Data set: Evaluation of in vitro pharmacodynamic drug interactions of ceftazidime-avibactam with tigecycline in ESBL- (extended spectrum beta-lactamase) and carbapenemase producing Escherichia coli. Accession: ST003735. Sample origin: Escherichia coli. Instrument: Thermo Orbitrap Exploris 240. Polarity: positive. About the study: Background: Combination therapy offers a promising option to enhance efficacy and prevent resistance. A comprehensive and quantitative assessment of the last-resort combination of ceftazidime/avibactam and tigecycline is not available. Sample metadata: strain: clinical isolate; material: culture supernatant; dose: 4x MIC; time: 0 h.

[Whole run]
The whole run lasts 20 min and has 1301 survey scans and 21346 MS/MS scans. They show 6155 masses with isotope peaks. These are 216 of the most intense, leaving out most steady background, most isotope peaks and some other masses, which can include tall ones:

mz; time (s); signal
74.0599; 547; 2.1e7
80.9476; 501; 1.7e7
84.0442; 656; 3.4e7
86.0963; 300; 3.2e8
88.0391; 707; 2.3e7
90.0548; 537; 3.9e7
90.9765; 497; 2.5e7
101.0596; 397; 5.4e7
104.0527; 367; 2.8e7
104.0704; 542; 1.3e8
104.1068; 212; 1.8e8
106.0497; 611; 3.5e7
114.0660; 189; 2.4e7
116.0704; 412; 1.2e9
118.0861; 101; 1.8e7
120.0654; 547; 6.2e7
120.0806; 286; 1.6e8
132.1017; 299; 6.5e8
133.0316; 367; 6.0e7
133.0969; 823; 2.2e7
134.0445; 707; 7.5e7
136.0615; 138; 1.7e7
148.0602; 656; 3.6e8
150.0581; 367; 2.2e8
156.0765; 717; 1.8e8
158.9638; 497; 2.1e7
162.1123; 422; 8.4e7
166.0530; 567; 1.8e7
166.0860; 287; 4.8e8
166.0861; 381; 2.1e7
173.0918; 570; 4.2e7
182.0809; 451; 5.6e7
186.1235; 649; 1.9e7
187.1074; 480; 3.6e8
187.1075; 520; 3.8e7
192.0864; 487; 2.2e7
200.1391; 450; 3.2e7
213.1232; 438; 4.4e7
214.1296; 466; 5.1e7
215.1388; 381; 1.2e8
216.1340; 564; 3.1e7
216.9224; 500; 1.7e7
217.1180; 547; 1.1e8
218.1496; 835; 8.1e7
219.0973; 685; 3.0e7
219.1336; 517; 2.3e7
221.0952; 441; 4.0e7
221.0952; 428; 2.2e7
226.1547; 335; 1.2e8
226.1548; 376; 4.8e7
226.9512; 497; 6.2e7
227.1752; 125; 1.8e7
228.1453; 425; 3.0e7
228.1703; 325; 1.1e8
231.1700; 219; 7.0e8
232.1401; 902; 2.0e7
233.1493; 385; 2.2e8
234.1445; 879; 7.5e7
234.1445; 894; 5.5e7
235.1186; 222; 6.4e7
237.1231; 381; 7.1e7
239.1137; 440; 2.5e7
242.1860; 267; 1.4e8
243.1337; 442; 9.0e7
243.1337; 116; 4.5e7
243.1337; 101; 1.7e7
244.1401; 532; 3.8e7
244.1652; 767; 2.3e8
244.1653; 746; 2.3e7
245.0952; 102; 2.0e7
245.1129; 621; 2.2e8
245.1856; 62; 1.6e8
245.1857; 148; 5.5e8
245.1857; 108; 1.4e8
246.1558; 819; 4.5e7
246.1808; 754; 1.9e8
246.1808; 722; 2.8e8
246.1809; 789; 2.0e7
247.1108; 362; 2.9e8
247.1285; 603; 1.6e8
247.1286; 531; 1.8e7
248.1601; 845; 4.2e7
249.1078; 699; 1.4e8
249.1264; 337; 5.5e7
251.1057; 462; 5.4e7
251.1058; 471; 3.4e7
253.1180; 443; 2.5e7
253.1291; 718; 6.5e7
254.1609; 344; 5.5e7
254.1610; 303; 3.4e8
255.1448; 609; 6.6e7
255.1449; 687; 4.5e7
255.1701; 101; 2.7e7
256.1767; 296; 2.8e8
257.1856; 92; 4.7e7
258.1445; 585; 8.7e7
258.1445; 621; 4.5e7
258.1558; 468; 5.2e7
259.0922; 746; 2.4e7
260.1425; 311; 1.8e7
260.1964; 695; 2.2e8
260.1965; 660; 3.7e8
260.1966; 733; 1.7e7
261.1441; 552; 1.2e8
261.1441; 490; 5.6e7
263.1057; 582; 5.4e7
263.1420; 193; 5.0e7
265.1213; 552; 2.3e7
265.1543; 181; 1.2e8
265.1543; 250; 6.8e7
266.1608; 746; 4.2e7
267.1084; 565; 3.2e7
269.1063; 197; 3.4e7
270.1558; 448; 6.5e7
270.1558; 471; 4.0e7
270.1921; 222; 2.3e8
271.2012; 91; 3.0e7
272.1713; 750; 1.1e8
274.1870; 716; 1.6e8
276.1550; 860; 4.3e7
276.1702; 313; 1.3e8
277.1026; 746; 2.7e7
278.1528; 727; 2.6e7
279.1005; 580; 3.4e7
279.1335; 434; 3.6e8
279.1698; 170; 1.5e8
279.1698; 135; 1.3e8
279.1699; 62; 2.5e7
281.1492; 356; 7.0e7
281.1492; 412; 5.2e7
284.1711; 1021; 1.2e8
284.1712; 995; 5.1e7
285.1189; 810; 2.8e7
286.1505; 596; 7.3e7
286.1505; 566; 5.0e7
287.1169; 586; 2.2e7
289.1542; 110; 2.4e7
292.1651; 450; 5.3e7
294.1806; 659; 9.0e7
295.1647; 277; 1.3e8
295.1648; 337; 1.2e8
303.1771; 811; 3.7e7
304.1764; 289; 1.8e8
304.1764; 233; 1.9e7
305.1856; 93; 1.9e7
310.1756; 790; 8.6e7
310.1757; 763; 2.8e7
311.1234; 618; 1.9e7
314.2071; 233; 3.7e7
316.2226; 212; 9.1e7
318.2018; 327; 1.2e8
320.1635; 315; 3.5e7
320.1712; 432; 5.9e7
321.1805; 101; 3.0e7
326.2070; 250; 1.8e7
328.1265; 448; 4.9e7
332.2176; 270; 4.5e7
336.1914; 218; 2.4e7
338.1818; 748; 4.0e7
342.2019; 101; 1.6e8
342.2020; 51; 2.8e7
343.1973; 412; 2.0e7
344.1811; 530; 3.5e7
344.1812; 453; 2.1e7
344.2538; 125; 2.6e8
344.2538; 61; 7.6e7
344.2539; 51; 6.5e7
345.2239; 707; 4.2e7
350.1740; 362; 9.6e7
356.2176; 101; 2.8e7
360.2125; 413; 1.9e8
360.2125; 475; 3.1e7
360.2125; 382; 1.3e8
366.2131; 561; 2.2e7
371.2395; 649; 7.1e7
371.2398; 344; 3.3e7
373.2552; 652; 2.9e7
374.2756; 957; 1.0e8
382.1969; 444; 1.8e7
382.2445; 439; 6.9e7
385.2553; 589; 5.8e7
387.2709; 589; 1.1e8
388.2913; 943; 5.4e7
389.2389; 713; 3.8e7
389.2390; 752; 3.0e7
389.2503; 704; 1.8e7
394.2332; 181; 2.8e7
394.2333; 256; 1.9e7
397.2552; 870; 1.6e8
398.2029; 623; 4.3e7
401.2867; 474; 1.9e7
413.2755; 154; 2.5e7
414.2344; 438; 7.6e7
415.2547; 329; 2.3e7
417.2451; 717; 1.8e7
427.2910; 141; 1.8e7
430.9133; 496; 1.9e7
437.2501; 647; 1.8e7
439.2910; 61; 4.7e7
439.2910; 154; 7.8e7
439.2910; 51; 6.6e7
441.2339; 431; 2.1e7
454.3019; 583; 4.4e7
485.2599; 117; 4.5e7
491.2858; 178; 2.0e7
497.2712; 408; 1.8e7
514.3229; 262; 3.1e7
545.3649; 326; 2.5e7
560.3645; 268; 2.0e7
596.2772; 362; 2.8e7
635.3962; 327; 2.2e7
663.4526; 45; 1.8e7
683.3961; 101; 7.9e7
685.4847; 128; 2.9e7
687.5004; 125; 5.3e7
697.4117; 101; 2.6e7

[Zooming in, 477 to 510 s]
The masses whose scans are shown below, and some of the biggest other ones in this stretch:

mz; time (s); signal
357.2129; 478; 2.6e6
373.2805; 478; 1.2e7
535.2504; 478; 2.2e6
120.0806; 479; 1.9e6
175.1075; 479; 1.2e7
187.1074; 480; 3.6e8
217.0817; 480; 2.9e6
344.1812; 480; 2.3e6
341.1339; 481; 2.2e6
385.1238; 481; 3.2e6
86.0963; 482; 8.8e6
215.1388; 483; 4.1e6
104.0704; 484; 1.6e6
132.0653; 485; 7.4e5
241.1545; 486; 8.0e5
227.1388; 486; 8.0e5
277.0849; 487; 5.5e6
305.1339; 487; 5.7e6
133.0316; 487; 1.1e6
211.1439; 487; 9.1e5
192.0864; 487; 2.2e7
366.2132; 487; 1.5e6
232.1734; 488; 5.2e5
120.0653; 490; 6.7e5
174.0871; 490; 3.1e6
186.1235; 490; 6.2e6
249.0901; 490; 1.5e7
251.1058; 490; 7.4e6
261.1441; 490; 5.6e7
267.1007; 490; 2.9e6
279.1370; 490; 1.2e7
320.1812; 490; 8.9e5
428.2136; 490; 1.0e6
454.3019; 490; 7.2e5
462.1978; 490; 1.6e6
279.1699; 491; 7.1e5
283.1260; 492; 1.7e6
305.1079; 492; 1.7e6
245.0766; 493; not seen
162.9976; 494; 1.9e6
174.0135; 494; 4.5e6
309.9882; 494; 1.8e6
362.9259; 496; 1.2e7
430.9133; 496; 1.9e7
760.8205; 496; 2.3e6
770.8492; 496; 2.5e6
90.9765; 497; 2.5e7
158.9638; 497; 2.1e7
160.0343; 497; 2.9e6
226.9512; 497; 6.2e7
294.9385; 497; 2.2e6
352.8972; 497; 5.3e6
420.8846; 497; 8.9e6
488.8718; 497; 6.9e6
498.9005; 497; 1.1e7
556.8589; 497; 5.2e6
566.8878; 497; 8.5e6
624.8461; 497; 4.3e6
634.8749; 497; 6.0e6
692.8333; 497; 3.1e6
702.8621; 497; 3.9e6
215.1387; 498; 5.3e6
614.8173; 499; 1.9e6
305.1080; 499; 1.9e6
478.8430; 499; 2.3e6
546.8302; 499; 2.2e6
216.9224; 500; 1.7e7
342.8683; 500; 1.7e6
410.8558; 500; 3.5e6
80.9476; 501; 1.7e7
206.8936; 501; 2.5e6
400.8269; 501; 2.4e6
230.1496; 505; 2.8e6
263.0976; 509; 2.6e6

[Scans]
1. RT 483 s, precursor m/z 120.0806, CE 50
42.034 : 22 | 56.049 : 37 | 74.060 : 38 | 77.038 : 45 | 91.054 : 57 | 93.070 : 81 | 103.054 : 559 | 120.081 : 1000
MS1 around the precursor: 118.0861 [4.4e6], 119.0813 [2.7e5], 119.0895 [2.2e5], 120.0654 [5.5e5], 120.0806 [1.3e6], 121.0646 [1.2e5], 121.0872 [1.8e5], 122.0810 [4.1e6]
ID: Ion formula C8H10N+; adduct and structure open. Possibly formed in the source. (p = 1.00).
Peak formulas, by exact mass: 56.049 C3H6N+ (C5H4 lost); 77.038 C6H5+ (C2H5N lost); 91.054 C7H7+ (CH3N lost); 93.070 C7H9+ (HCN lost); 103.054 C8H7+ (NH3 lost); 120.081 precursor

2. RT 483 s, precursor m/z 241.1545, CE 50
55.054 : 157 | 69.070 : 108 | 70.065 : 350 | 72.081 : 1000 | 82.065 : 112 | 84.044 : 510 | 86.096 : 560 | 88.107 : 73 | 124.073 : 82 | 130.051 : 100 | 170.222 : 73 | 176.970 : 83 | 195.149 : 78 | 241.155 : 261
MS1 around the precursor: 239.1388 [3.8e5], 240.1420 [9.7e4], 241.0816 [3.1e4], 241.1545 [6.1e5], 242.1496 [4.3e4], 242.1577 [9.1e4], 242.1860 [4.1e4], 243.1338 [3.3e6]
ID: Ion formula C12H21N2O3+; adduct and structure open. (p = 0.94). Class: Carboxylic acids and derivatives.
Peak formulas, by exact mass: 55.054 C4H7+ (C8H14N2O3 lost); 69.070 C5H9+ (C7H12N2O3 lost); 70.065 C4H8N+ (C8H13NO3 lost); 72.081 C4H10N+ (C8H11NO3 lost); 82.065 C5H8N+ (C7H13NO3 lost); 84.044 C4H6NO+ (C8H15NO2 lost); 86.096 C5H12N+ (C7H9NO3 lost); 130.051 C5H8NO3+ (C7H13N lost); 195.149 C11H19N2O+ (CH2O2 lost); 241.155 precursor

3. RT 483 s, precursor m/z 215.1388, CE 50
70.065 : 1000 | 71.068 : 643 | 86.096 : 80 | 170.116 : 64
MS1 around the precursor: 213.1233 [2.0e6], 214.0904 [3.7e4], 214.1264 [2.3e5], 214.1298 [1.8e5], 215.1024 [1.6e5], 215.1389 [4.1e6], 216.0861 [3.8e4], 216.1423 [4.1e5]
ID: C10H19N2O3+; most likely C10H18N2O3 as [M+H]+. No structure assigned. (p = 0.97). Class: Carboxylic acids and derivatives.
Peak formulas, by exact mass: 70.065 C4H8N+ (C6H11NO3 lost); 86.096 C5H12N+ (C5H7NO3 lost)
Candidates for C10H18N2O3 [M+H]+, with the chance of each: H-Pro-Val-OH, CC(C)C(NC(=O)C1CCCN1)C(=O)O 0.13; other 0.87

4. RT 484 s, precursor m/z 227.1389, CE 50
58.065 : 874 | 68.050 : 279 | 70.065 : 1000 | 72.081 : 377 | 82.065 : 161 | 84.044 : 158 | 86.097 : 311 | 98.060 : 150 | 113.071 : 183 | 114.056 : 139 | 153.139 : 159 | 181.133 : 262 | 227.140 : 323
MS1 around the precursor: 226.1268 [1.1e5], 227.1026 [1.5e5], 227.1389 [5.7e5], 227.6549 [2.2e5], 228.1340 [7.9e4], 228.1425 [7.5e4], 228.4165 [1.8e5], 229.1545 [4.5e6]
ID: C11H19N2O3+; most likely C11H18N2O3 as [M+H]+. No structure assigned. (p = 0.96). Class: Carboxylic acids and derivatives.
Peak formulas, by exact mass: 58.065 C3H8N+ (C8H11NO3 lost); 68.050 C4H6N+ (C7H13NO3 lost); 70.065 C4H8N+ (C7H11NO3 lost); 72.081 C4H10N+ (C7H9NO3 lost); 82.065 C5H8N+ (C6H11NO3 lost); 84.044 C4H6NO+ (C7H13NO2 lost); 86.097 C5H12N+ (C6H7NO3 lost); 98.060 C5H8NO+ (C6H11NO2 lost); 113.071 C5H9N2O+ (C6H10O2 lost); 114.056 C5H8NO2+ (C6H11NO lost); 153.139 C9H17N2+ (C2H2O3 lost); 181.133 C10H17N2O+ (CH2O2 lost); 227.140 precursor
Candidates for C11H18N2O3 [M+H]+, with the chance of each: cyclo(L-Leu-L-4-Hyp), CC(C)CC1NC(=O)C2CC(O)CN2C1=O 0.12; CC(C)CC1NC(=O)C2C(O)CCN2C1=O 0.10; CCC(C)C1NC(=O)C2C(O)CCN2C1=O 0.07; CCC(C)C1NC(=O)C2CCC(O)N2C1=O 0.04; Staphyloamide A, CCC(C)C1NC(=O)C2(O)CCCN2C1=O 0.04; other 0.63

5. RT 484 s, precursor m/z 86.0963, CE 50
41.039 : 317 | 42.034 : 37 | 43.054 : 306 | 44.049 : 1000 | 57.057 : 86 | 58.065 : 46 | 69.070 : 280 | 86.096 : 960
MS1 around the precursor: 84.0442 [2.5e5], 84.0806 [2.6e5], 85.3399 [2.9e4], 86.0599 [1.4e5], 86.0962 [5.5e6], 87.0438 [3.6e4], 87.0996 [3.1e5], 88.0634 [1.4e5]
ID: Ion formula C5H12N+; adduct and structure open. (p = 1.00).
Peak formulas, by exact mass: 41.039 C3H5+ (C2H7N lost); 43.054 C3H7+ (C2H5N lost); 44.049 C2H6N+ (C3H6 lost); 58.065 C3H8N+ (C2H4 lost); 69.070 C5H9+ (NH3 lost); 86.096 precursor

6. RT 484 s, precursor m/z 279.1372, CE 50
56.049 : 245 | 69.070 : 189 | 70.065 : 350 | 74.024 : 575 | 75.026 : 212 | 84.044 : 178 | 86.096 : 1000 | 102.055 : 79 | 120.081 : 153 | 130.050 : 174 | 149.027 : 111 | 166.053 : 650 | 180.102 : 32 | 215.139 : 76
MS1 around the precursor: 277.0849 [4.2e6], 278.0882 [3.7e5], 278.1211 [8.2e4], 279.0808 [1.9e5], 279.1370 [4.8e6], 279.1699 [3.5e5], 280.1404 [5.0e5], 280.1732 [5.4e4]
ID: C11H23N2O4S+; most likely C11H22N2O4S as [M+H]+. No structure assigned. (p = 1.00). Class: Carboxylic acids and derivatives.
Peak formulas, by exact mass: 56.049 C3H6N+; 69.070 C5H9+; 70.065 C4H8N+; 74.024 C2H4NO2+; 84.044 C4H6NO+ (C7H17NO3S lost); 86.096 C5H12N+ (C6H11NO4S lost); 102.055 C4H8NO2+ (C7H15NO2S lost); 120.081 C8H10N+; 130.050 C5H8NO3+ (C6H15NOS lost); 149.027 C5H9O3S+ (C6H14N2O lost); 166.053 C5H12NO3S+ (C6H11NO lost); 215.139 C10H19N2O3+ (CH4OS lost)
Candidates for C11H22N2O4S [M+H]+, with the chance of each: Ile-Met(O), CCC(C)C(N)C(=O)NC(CC[S+](C)[O-])C(=O)O 0.32; CC(C)CC(N)C(=O)NC(CCS(C)=O)C(=O)O 0.09; other 0.59

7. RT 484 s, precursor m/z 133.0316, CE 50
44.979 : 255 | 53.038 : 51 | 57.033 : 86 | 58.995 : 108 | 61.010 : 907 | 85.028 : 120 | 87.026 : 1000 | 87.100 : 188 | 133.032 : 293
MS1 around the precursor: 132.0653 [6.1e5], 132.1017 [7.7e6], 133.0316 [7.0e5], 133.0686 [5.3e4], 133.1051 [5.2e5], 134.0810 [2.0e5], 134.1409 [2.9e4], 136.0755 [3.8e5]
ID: Ion formula C5H9O2S+; adduct and structure open. (p = 1.00).
Peak formulas, by exact mass: 44.979 CHS+ (C4H8O2 lost); 53.038 C4H5+ (CH4O2S lost); 57.033 C3H5O+ (C2H4OS lost); 58.995 C2H3S+ (C3H6O2 lost); 61.010 C2H5S+ (C3H4O2 lost); 85.028 C4H5O2+ (CH4S lost); 87.026 C4H7S+ (CH2O2 lost); 133.032 precursor

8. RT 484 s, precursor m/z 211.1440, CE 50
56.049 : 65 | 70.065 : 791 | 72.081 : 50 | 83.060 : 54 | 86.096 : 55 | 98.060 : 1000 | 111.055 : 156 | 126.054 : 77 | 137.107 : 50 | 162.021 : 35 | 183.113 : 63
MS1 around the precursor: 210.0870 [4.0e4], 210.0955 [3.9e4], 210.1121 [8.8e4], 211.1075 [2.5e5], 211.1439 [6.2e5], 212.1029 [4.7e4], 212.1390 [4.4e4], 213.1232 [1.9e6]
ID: Ion formula C11H19N2O2+; adduct and structure open. (p = 1.00). Class: Carboxylic acids and derivatives.
Peak formulas, by exact mass: 56.049 C3H6N+ (C8H13NO2 lost); 70.065 C4H8N+ (C7H11NO2 lost); 72.081 C4H10N+ (C7H9NO2 lost); 83.060 C4H7N2+ (C7H12O2 lost); 86.096 C5H12N+ (C6H7NO2 lost); 98.060 C5H8NO+ (C6H11NO lost); 111.055 C5H7N2O+ (C6H12O lost); 126.054 C6H8NO2+ (C5H11N lost); 137.107 C8H13N2+ (C3H6O2 lost); 183.113 C9H15N2O2+ (C2H4 lost)

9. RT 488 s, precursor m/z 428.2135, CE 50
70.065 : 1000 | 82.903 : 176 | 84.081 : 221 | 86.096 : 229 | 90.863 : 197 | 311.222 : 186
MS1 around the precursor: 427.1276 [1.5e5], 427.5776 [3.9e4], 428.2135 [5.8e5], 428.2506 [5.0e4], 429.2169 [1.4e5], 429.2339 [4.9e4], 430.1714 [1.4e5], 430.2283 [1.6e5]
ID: Low-mass fragments fit 86.096 C5H12N+, 84.081 C5H10N+, 70.065 C4H8N+. No confident formula. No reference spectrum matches.

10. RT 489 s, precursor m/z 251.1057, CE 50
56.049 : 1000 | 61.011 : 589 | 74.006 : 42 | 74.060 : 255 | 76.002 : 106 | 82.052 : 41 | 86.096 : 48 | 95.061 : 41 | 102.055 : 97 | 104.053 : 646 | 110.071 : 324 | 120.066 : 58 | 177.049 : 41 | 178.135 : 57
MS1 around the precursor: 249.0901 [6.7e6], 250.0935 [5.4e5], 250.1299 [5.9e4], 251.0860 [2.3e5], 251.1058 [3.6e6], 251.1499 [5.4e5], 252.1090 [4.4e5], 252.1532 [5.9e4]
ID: Likely Thr-Met, CSCCC(NC(=O)C(N)C(C)O)C(=O)O or a close isomer (C9H18N2O4S, [M+H]+). (p = 0.73). Class: Carboxylic acids and derivatives.
Peak formulas, by exact mass: 56.049 C3H6N+ (C6H13NO4S lost); 61.011 C2H5S+ (C7H14N2O4 lost); 74.006 C2H4NS+ (C7H15NO4 lost); 74.060 C3H8NO+ (C6H11NO3S lost); 86.096 C5H12N+ (C4H7NO4S lost); 95.061 C5H7N2+; 102.055 C4H8NO2+ (C5H11NO2S lost); 104.053 C4H10NS+ (C5H9NO4 lost); 120.066 C4H10NO3+ (C5H9NOS lost)

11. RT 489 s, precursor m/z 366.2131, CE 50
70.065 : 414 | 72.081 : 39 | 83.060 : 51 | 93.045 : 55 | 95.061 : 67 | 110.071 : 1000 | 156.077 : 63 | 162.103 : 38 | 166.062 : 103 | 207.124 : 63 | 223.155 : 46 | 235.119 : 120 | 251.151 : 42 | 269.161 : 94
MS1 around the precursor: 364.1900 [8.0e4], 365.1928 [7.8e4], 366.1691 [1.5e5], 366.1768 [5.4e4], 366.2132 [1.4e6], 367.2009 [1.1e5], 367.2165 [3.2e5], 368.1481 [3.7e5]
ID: C17H28N5O4+; most likely C17H27N5O4 as [M+H]+. No structure assigned. (p = 1.00). Class: Carboxylic acids and derivatives.
Peak formulas, by exact mass: 70.065 C4H8N+; 83.060 C4H7N2+; 93.045 C5H5N2+; 95.061 C5H7N2+; 110.071 C5H8N3+; 156.077 C6H10N3O2+; 166.062 C9H10O3+•; 207.124 C10H15N4O+ (C7H13NO3 lost); 223.155 C11H19N4O+ (C6H9NO3 lost); 235.119 C11H15N4O2+ (C6H13NO2 lost); 269.161 C12H21N4O3+ (C5H7NO lost)
Candidates for C17H27N5O4 [M+H]+, with the chance of each: CC(C)CC(NC(=O)C(Cc1cnc[nH]1)NC(=O)C1CCCN1)C(=O)O 0.29; CCC(C)C(NC(=O)C(Cc1cnc[nH]1)NC(=O)C1CCCN1)C(=O)O 0.14; other 0.57

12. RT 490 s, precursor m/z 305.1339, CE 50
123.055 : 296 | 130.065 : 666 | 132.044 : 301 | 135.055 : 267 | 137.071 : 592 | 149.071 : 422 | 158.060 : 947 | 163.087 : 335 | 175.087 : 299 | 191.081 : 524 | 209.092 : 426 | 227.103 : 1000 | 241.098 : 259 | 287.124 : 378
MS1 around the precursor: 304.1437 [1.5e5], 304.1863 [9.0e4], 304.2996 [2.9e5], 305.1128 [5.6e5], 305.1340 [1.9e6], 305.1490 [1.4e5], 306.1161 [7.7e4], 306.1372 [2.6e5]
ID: Likely Deoxyfructosazine, OCC(O)C(O)Cc1cnc(C(O)C(O)C(O)CO)cn1 or a close isomer (C12H20N2O7, [M+H]+). (p = 0.77). Class: Diazines.
Peak formulas, by exact mass: 123.055 C6H7N2O+ (C6H14O6 lost); 130.065 C9H8N+; 132.044 C8H6NO+; 135.055 C7H7N2O+; 137.071 C7H9N2O+ (C5H12O6 lost); 149.071 C8H9N2O+; 158.060 C10H8NO+; 163.087 C9H11N2O+; 175.087 C10H11N2O+; 191.081 C10H11N2O2+; 209.092 C10H13N2O3+; 227.103 C10H15N2O4+ (C2H6O3 lost); 287.124 C12H19N2O6+ (H2O lost)
Candidates for C12H20N2O7 [M+H]+, with the chance of each: Deoxyfructosazine, OCC(O)C(O)Cc1cnc(C(O)C(O)C(O)CO)cn1 0.30; OCC(O)C(O)Cc1cncc(C(O)C(O)C(O)CO)n1 0.11; other 0.59

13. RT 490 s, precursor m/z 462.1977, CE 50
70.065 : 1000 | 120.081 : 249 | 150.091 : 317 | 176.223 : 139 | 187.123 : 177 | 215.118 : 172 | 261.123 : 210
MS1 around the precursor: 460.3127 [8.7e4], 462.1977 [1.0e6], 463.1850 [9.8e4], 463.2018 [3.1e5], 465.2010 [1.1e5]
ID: Low-mass fragments fit 150.091 C9H12NO+, 120.081 C8H10N+, 70.065 C4H8N+. No confident formula. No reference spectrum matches.

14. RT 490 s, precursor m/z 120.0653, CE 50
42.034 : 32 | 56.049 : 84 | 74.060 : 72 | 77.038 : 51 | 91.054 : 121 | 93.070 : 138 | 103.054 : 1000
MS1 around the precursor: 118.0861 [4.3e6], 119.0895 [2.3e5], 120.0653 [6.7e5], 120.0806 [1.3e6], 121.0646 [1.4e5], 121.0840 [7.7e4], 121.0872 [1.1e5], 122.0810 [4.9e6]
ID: Ion formula C4H10NO3+; adduct and structure open. The spectrum may be mixed.

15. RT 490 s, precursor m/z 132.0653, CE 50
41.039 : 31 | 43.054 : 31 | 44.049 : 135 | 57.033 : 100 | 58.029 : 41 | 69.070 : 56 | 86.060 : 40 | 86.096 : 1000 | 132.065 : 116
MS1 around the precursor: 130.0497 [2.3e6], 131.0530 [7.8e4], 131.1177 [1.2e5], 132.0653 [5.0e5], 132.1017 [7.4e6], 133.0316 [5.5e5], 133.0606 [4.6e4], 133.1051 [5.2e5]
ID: Ion formula C5H10NO3+; adduct and structure open. Much of the strong signal is not assigned to this ion. The spectrum may be mixed.

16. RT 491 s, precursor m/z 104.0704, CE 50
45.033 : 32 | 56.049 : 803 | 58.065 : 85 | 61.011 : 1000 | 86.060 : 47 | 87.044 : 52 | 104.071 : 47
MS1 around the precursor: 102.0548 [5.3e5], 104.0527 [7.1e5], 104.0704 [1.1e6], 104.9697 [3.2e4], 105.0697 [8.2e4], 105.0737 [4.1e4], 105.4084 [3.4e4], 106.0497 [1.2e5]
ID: C4H10NO2+; most likely C4H9NO2 as [M+H]+. No structure assigned. Much of the strong signal is not assigned to this ion.

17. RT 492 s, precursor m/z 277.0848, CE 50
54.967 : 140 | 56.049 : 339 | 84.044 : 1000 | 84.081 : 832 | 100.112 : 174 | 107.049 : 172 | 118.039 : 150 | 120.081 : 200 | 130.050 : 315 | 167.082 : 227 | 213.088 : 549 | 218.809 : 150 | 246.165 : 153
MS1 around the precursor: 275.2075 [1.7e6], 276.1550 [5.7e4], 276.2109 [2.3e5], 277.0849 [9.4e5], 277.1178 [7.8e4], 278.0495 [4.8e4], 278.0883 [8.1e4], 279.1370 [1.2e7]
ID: C10H17N2O5S+; most likely C10H16N2O5S as [M+H]+. No structure assigned. (p = 0.71). Class: Carboxylic acids and derivatives.
Peak formulas, by exact mass: 56.049 C3H6N+; 84.044 C4H6NO+ (C6H11NO4S lost); 84.081 C5H10N+ (C5H7NO5S lost); 100.112 C6H14N+ (C4H3NO5S lost); 107.049 C7H7O+ (C3H10N2O4S lost); 120.081 C8H10N+ (C2H7NO5S lost); 130.050 C5H8NO3+ (C5H9NO2S lost); 167.082 C8H11N2O2+ (C2H6O3S lost)

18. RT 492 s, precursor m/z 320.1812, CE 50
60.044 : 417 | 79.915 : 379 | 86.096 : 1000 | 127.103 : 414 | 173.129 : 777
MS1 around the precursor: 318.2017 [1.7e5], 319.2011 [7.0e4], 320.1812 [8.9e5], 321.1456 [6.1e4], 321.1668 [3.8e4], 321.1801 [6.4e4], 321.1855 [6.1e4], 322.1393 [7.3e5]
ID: C13H26N3O6+; most likely C13H25N3O6 as [M+H]+. No structure assigned. (p = 0.71).
Peak formulas, by exact mass: 60.044 C2H6NO+; 86.096 C5H12N+; 173.129 C8H17N2O2+ (C5H9NO4 lost)
Candidates for C13H25N3O6 [M+H]+, with the chance of each: Ser-Ile-Thr, CCC(C)C(NC(=O)C(N)CO)C(=O)NC(C(=O)O)C(C)O 0.28; Ser-Leu-Thr, CC(C)CC(NC(=O)C(N)CO)C(=O)NC(C(=O)O)C(C)O 0.08; Leu-Ser-Thr, CC(C)CC(N)C(=O)NC(CO)C(=O)NC(C(=O)O)C(C)O 0.05; other 0.59

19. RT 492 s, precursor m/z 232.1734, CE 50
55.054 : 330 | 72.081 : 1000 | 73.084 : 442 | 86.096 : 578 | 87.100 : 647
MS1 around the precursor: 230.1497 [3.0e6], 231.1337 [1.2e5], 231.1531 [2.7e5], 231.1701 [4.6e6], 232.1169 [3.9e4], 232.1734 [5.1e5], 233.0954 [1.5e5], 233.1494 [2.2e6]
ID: [M+H]+ of C11H22N2O3; a weak lead is ValylIsoleucine, CCC(C)C(NC(=O)C(N)C(C)C)C(=O)O or something close to it. (p = 0.51) Class: Carboxylic acids and derivatives. The selected precursor is its M+1 isotope peak.

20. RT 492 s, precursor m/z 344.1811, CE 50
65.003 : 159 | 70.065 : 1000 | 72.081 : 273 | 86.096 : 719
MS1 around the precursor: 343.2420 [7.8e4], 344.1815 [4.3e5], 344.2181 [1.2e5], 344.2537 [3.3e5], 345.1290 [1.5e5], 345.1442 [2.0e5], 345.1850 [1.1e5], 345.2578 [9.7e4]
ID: [M+H]+ of C15H25N3O6; a weak lead is Pro-Val-Glu, CC(C)C(NC(=O)C1CCCN1)C(=O)NC(CCC(=O)O)C(=O)O or something close to it. A better scan would help confirm this. (p = 0.69) The spectrum may be mixed.
Peak formulas, by exact mass: 65.003 C4HO+; 70.065 C4H8N+; 72.081 C4H10N+; 86.096 C5H12N+

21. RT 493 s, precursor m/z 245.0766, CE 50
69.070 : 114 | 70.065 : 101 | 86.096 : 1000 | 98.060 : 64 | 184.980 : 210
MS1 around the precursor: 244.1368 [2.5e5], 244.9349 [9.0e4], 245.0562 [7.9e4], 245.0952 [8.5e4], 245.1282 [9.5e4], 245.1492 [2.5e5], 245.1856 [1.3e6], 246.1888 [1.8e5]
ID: Ion formula C9H13N2O6+; adduct and structure open. A better scan would help confirm this.

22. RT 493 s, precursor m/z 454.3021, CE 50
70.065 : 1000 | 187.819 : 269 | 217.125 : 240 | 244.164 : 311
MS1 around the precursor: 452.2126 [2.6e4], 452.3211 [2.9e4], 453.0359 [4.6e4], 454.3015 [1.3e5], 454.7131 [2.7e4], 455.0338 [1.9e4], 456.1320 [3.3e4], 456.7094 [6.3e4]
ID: Ion formula C22H40N5O5+; adduct and structure open. (p = 0.98). Class: Polypeptides. A better scan would help confirm this.
Peak formulas, by exact mass: 70.065 C4H8N+

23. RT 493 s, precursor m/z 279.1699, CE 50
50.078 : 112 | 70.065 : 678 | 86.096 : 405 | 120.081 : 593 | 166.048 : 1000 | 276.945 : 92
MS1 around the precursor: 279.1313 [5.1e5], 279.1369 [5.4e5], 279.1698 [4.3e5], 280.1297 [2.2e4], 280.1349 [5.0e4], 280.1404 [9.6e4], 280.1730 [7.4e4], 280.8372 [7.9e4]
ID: C15H23N2O3+; most likely C15H22N2O3 as [M+H]+. No structure assigned. (p = 0.96) Class: Carboxylic acids and derivatives. The spectrum may be mixed.
Peak formulas, by exact mass: 70.065 C4H8N+; 86.096 C5H12N+ (C10H11NO3 lost); 120.081 C8H10N+ (C7H13NO3 lost)
Candidates for C15H22N2O3 [M+H]+, with the chance of each: H-Leu-Phe-OH, CC(C)CC(N)C(=O)NC(Cc1ccccc1)C(=O)O 0.06; H-Ile-Phe, CCC(C)C(N)C(=O)NC(Cc1ccccc1)C(=O)O 0.04; other 0.90

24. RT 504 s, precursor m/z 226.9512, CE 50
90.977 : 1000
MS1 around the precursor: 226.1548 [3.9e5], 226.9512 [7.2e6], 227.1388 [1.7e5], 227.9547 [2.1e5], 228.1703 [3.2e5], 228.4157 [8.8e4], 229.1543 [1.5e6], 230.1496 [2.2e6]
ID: Likely salt cluster ion. (p = 0.65)

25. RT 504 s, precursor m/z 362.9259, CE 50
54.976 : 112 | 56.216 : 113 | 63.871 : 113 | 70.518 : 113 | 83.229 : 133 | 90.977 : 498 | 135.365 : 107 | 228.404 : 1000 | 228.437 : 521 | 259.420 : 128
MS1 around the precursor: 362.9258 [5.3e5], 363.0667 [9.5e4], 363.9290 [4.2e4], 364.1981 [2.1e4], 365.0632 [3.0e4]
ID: Likely salt cluster ion. A better scan would help confirm this. (p = 0.87)

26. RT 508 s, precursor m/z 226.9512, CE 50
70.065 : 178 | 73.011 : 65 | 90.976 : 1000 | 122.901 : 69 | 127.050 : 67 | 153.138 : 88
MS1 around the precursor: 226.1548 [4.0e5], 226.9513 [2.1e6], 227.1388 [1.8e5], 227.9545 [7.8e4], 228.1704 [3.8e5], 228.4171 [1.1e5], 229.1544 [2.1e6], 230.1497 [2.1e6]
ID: Likely salt cluster ion. A better scan would help confirm this. (p = 0.95)

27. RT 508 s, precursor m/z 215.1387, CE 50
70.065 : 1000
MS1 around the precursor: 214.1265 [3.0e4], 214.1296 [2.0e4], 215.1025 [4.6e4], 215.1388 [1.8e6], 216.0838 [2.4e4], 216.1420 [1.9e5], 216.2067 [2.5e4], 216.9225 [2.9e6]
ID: Likely H-Pro-Val-OH, CC(C)C(NC(=O)C1CCCN1)C(=O)O or a close isomer (C10H18N2O3, [M+H]+). (p = 0.78). Class: Carboxylic acids and derivatives.
Peak formulas, by exact mass: 70.065 C4H8N+ (C6H11NO3 lost)

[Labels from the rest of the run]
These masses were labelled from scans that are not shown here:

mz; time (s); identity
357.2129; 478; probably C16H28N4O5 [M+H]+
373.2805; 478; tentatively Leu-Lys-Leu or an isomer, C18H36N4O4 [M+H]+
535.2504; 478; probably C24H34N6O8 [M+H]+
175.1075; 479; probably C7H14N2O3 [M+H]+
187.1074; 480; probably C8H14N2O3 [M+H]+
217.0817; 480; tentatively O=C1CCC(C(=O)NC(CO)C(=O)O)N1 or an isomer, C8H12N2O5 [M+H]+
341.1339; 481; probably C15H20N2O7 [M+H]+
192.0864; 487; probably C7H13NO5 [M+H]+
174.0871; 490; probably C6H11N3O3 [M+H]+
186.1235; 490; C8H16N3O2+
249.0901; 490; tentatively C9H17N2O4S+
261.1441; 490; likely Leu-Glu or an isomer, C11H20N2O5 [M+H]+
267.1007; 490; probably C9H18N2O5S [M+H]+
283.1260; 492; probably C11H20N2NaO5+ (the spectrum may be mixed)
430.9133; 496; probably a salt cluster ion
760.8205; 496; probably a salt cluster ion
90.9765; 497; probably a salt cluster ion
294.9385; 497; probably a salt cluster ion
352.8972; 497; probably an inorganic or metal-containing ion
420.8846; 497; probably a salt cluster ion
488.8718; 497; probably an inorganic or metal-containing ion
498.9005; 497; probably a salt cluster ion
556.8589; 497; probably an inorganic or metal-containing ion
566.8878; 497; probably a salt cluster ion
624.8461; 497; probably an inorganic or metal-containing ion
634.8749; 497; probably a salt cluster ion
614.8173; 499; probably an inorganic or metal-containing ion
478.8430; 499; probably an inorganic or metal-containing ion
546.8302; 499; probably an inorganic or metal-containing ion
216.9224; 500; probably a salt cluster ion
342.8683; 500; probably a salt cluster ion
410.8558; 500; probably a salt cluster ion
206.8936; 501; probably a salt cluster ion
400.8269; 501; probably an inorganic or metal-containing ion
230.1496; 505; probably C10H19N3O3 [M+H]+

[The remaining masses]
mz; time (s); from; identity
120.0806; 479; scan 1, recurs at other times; C8H10N+ (perhaps background, or a peak's tail)
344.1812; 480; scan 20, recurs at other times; tentatively Pro-Val-Glu or an isomer, C15H25N3O6 [M+H]+ (the spectrum may be mixed) (perhaps background, or a peak's tail)
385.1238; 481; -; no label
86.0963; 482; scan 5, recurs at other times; C5H12N+ (perhaps background, or a peak's tail)
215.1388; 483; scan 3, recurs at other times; probably C10H18N2O3 [M+H]+ (perhaps background, or a peak's tail)
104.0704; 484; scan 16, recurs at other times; probably C4H9NO2 [M+H]+ (the spectrum may be mixed) (perhaps background, or a peak's tail)
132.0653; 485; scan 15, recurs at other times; probably C5H10NO3+ (the spectrum may be mixed) (perhaps background, or a peak's tail)
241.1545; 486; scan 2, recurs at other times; C12H21N2O3+ (perhaps background, or a peak's tail)
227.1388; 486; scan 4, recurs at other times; probably C11H18N2O3 [M+H]+ (perhaps background, or a peak's tail)
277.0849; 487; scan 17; probably C10H16N2O5S [M+H]+
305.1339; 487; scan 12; likely Deoxyfructosazine or an isomer, C12H20N2O7 [M+H]+
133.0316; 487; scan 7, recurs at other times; C5H9O2S+ (perhaps background, or a peak's tail)
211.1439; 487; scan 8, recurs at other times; C11H19N2O2+ (perhaps background, or a peak's tail)
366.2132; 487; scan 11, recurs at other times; probably C17H27N5O4 [M+H]+ (perhaps background, or a peak's tail)
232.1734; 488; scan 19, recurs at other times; perhaps an isotope peak of C11H23N2O3+ (perhaps background, or a peak's tail)
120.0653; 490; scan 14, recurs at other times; probably C4H10NO3+ (the spectrum may be mixed) (perhaps background, or a peak's tail)
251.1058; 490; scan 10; likely Thr-Met or an isomer, C9H18N2O4S [M+H]+
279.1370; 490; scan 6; probably C11H22N2O4S [M+H]+
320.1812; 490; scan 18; probably C13H25N3O6 [M+H]+
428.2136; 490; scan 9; no label
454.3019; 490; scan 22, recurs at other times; probably C22H40N5O5+ (perhaps background, or a peak's tail)
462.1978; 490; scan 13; no label
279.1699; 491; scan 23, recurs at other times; probably C15H22N2O3 [M+H]+ (the spectrum may be mixed) (perhaps background, or a peak's tail)
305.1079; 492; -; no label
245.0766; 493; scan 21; probably C9H13N2O6+ (not in the survey scan, so doubtful)
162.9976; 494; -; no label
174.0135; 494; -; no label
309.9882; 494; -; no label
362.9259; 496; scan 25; probably a salt cluster ion
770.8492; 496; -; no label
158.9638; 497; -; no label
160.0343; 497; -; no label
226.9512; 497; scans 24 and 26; probably a salt cluster ion
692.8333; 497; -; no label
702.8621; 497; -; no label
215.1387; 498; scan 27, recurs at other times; likely H-Pro-Val-OH or an isomer, C10H18N2O3 [M+H]+ (perhaps background, or a peak's tail)
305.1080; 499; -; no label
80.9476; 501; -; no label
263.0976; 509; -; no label